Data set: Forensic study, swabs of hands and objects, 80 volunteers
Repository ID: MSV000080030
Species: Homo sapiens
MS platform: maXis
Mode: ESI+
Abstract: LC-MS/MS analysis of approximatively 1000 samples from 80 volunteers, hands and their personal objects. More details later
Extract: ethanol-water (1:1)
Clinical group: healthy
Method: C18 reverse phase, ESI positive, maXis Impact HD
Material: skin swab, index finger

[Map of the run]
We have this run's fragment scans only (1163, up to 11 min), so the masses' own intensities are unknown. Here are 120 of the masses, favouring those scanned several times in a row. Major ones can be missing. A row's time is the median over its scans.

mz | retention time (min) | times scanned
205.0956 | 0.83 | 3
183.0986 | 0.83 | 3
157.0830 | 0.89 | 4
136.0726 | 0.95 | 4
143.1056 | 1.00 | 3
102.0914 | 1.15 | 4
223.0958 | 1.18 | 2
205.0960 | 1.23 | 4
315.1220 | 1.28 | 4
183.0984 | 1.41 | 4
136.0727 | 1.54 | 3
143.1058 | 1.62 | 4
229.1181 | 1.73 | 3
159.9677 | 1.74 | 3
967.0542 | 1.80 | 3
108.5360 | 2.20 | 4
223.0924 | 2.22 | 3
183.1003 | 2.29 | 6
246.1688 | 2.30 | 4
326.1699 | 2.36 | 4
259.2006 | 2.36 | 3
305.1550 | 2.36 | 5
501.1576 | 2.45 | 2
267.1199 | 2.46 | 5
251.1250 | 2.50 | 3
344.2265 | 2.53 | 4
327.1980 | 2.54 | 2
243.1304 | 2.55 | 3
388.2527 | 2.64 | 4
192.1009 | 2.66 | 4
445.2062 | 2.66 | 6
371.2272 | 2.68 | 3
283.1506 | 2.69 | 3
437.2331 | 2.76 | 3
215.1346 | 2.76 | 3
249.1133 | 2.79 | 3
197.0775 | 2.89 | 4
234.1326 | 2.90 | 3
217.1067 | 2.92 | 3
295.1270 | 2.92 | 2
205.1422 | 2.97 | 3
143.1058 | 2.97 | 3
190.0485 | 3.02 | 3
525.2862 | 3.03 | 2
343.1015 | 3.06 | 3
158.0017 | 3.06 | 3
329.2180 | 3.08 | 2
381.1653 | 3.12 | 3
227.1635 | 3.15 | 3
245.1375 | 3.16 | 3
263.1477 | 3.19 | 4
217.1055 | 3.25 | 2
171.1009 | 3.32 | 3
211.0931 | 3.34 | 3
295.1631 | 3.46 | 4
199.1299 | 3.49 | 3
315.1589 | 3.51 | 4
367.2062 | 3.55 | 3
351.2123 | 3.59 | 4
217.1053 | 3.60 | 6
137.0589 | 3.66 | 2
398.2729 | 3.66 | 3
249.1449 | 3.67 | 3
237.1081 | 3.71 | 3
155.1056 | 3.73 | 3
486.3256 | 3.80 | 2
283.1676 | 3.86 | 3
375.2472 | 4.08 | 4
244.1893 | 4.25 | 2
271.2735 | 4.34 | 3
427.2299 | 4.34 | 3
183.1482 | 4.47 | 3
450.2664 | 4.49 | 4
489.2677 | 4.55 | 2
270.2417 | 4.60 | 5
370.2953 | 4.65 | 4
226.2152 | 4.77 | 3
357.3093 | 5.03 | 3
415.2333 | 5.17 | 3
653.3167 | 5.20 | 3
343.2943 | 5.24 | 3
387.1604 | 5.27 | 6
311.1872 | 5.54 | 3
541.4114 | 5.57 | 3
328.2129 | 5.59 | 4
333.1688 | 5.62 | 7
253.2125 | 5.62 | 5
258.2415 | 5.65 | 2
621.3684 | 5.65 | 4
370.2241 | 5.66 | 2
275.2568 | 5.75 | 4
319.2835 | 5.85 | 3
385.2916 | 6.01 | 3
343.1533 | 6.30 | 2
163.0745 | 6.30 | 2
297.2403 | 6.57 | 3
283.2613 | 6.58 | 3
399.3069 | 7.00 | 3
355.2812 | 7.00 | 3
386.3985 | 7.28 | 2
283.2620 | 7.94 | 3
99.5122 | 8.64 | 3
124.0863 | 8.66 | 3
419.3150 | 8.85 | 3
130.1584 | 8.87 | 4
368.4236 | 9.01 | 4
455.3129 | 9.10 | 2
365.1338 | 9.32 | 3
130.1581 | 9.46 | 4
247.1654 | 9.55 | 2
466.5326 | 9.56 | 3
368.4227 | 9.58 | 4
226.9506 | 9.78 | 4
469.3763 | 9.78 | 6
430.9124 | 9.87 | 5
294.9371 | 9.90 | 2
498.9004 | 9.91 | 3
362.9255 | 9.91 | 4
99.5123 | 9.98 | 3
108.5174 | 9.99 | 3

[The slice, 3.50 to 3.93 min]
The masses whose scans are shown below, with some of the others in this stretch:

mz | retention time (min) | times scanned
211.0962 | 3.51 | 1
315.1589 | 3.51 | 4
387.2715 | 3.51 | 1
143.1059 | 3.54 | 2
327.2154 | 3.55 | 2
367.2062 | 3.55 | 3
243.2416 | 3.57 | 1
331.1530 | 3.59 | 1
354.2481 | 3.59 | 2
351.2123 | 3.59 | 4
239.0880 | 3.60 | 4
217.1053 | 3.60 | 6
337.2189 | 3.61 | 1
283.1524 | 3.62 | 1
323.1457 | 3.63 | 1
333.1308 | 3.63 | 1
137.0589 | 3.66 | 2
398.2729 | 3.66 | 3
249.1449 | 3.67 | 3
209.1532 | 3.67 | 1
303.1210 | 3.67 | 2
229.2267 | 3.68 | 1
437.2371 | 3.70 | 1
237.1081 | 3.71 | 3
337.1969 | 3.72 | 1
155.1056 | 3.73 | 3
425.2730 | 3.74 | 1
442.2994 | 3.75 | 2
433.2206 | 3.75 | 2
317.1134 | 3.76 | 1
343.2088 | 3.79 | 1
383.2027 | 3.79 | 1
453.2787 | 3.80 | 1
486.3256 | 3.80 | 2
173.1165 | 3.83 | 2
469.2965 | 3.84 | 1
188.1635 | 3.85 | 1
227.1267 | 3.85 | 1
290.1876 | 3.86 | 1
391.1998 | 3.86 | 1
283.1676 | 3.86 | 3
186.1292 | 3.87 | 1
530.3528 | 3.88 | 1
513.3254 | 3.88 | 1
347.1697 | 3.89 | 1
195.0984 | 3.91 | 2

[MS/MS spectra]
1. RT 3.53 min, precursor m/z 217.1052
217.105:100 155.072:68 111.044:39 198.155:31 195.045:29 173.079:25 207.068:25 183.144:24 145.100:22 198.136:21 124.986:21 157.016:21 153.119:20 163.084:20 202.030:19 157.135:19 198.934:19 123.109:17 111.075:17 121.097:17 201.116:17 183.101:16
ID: Best ion formula, uncertain: C10H17O5+. The call may need more than this one scan. Much of the strong signal is not assigned to this ion.

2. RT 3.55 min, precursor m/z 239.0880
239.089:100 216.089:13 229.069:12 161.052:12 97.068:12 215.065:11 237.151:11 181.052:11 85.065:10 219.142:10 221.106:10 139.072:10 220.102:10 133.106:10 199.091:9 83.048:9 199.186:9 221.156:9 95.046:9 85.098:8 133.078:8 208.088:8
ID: Best ion formula, uncertain: C10H16NaO5+. This ion alone may not settle the call.

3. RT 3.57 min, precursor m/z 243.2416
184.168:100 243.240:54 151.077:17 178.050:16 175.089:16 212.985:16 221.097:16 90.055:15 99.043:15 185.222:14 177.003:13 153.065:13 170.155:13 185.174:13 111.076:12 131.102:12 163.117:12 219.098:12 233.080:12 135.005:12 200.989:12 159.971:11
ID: Losses from the precursor: C3H9N to 184.168.

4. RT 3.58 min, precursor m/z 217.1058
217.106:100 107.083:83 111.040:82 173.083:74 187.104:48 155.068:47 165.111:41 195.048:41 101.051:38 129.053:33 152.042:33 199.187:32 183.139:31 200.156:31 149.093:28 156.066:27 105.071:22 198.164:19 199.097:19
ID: Best ion formula, uncertain: C10H17O5+. This ion alone may not settle the call. Much of the strong signal is not assigned to this ion.

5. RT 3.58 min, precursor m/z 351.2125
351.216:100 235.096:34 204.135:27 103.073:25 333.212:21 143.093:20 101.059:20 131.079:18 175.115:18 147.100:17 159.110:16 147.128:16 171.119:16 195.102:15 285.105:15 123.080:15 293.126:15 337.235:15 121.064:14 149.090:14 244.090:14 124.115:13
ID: Best ion formula, uncertain: C18H32NaO5+. The call may need more than this one scan.

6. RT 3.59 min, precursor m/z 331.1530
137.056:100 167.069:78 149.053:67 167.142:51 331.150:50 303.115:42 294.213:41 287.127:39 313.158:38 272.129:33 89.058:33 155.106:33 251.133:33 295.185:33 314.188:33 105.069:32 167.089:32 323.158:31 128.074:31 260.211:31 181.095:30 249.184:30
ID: Losses from the precursor: C8H13NO5 to 128.074. Low-mass fragments fit 89.058 C4H9O2+.

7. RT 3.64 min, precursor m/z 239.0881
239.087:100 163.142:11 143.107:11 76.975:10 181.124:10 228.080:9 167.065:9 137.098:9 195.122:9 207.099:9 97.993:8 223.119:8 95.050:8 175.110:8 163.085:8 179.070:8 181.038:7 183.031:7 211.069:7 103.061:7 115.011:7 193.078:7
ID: Best ion formula, uncertain: C10H16NaO5+. This ion alone may not settle the call.

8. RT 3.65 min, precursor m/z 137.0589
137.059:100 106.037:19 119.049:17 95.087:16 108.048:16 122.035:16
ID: Ion C8H9O2+, likely [M+H]+ of C8H8O2; structure open.

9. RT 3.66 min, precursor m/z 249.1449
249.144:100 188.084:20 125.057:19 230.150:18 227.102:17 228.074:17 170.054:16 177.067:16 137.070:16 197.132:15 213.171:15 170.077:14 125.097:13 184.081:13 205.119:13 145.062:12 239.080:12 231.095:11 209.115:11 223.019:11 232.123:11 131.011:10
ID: Best ion formula, uncertain: C13H22NaO3+. A better scan would help confirm this. Much of the strong signal is not assigned to this ion.

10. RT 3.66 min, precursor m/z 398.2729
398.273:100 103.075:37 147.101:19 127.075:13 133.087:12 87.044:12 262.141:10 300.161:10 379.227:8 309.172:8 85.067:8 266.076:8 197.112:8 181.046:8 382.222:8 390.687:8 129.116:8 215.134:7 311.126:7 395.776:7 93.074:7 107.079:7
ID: Best ion formula, uncertain: C18H40NO8+.

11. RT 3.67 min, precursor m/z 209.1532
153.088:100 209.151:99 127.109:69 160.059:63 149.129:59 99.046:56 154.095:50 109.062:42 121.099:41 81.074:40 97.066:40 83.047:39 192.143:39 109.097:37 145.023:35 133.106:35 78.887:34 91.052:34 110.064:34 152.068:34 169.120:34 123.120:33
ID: No annotation.

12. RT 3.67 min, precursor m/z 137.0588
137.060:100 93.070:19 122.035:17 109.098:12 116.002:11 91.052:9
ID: Ion C8H9O2+, likely [M+H]+ of C8H8O2; structure open. (p = 0.84).
Annotated peaks:
  93.070 = C7H9+ (loss of CO2)
  122.035 = C7H6O2+•
  137.060 = C8H9O2+ (precursor)
Chance of each structure for C8H8O2 [M+H]+:
  4-Methylbenzoic acid, Cc1ccc(C(=O)O)cc1 (13%)
  o-Toluic acid, Cc1ccccc1C(=O)O (6%)
  something else (81%)

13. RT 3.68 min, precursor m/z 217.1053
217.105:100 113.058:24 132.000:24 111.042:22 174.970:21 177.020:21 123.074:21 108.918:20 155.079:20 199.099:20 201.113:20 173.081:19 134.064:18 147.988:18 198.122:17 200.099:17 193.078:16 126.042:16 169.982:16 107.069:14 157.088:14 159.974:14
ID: Losses from the precursor: C3H9NO2 to 126.042. Low-mass fragments fit 107.069 C4H11O3+.

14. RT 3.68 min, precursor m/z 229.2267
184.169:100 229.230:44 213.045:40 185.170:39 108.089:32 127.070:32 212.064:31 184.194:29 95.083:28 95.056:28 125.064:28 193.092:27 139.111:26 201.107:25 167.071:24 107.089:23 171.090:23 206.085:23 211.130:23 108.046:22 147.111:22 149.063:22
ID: Composition C13H29N2O+; not identified further. A better scan would help confirm this. Much of the strong signal is not assigned to this ion.

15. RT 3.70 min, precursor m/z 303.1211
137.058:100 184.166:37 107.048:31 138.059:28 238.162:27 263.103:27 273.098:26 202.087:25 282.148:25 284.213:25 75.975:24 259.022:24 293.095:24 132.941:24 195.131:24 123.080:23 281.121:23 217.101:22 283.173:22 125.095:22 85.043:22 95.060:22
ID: Best ion formula, uncertain: C17H19O5+. Much of the strong signal is not assigned to this ion.

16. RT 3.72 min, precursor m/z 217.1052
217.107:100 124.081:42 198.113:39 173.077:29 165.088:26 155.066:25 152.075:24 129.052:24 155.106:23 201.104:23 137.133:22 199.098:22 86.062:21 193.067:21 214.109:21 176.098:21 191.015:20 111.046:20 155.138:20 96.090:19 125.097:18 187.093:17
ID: Best ion formula, uncertain: C10H17O5+. The call may need more than this one scan. Much of the strong signal is not assigned to this ion.

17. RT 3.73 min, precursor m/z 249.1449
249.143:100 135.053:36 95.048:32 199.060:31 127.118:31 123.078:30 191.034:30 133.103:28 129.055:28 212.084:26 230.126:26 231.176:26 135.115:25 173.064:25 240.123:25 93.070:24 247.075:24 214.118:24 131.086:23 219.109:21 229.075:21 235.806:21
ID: Best ion formula, uncertain: C13H22NaO3+. A better scan would help confirm this. Much of the strong signal is not assigned to this ion.

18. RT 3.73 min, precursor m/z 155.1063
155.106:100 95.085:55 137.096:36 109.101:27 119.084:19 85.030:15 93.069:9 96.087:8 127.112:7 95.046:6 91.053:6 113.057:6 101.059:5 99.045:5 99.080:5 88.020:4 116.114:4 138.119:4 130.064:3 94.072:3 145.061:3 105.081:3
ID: Ion C9H15O2+, likely [M+H]+ of C9H14O2; structure open. (p = 0.88).
Annotated peaks:
  91.053 = C7H7+
  93.069 = C7H9+ (loss of C2H6O2)
  95.085 = C7H11+ (loss of C2H4O2)
  99.045 = C5H7O2+ (loss of C4H8)
  99.080 = C6H11O+ (loss of C3H4O)
  101.059 = C5H9O2+ (loss of C4H6)
  109.101 = C8H13+ (loss of CH2O2)
  127.112 = C8H15O+ (loss of CO)
  137.096 = C9H13O+ (loss of H2O)
  155.106 = C9H15O2+ (precursor)
Chance of each structure for C9H14O2 [M+H]+:
  5-pent-1-enyloxolan-2-one, CCCC=CC1CCC(=O)O1 (13%)
  5-(3-methylbut-1-enyl)oxolan-2-one, CC(C)C=CC1CCC(=O)O1 (4%)
  something else (83%)

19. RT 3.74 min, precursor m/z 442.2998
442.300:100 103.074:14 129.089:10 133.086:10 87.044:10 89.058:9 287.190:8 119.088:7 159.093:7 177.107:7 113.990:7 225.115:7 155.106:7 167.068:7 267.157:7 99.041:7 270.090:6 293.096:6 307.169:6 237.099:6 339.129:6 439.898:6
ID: Best ion formula, uncertain: C20H44NO9+. This ion alone may not settle the call.

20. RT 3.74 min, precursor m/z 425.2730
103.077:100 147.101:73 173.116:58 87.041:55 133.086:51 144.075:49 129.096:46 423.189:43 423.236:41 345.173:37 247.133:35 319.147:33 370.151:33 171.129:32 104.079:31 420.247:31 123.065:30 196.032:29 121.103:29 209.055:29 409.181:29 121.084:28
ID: Best ion formula, uncertain: C20H41O9+. Much of the strong signal is not assigned to this ion.

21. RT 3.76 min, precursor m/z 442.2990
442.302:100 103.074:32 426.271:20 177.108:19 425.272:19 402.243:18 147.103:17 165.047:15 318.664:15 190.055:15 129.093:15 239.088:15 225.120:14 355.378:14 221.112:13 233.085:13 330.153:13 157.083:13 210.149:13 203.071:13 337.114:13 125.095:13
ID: Best ion formula, uncertain: C20H44NO9+. This ion alone may not settle the call.

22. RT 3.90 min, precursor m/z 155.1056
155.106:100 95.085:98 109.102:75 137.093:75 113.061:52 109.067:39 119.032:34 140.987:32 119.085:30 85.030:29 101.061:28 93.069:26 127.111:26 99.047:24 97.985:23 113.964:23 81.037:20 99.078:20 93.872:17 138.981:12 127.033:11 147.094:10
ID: Composition C9H15O2+; not identified further. A better scan would help confirm this.

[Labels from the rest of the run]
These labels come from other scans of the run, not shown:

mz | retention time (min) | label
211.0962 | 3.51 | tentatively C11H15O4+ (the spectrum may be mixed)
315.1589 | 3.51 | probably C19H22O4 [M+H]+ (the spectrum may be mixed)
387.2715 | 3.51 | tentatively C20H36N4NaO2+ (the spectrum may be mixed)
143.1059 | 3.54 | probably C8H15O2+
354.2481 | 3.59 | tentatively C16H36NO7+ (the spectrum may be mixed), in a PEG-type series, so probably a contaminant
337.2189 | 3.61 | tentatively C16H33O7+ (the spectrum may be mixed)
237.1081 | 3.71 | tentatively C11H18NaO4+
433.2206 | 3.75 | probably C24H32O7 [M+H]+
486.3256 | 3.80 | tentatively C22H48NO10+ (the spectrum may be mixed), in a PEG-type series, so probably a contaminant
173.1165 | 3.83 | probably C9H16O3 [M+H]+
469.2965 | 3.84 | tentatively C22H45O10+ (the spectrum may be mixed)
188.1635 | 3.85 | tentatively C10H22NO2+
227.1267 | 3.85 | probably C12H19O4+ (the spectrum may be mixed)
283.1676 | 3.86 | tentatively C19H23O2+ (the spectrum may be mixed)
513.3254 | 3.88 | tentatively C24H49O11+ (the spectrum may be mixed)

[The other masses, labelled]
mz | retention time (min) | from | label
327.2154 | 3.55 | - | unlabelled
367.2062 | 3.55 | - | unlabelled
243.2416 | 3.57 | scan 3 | unlabelled
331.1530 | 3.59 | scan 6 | unlabelled
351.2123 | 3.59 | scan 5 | tentatively C18H32NaO5+
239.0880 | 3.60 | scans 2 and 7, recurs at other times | tentatively C10H16NaO5+ (perhaps background, or a peak's tail)
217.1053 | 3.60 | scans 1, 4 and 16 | tentatively C10H17O5+ (the spectrum may be mixed)
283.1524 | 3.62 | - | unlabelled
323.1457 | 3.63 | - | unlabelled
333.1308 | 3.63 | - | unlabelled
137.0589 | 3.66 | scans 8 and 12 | probably C8H8O2 [M+H]+
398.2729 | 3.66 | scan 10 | tentatively C18H40NO8+, in a PEG-type series, so probably a contaminant
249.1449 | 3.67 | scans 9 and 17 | tentatively C13H22NaO3+ (the spectrum may be mixed)
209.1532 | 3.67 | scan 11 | unlabelled
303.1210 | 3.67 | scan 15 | tentatively C17H19O5+ (the spectrum may be mixed)
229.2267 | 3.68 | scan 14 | probably C13H29N2O+ (the spectrum may be mixed)
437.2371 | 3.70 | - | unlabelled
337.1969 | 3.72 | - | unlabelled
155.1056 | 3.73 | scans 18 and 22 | probably C9H14O2 [M+H]+
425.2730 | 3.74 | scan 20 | tentatively C20H41O9+ (the spectrum may be mixed)
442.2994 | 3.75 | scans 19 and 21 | tentatively C20H44NO9+, in a PEG-type series, so probably a contaminant
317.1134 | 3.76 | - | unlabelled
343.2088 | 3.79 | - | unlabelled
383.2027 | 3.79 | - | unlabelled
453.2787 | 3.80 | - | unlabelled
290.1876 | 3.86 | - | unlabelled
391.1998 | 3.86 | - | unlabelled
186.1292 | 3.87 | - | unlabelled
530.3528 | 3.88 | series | probably an ethoxylated polymer, one of a series 44.026 Da apart in neutral mass
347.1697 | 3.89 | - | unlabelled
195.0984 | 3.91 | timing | probably [M+Na]+ of the molecule that gives 173.1165 (C9H16O3)

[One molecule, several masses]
- At 3.83 min, 2 masses probably come from one molecule, C9H16O3: 173.1165 [M+H]+ and 195.0984 [M+Na]+.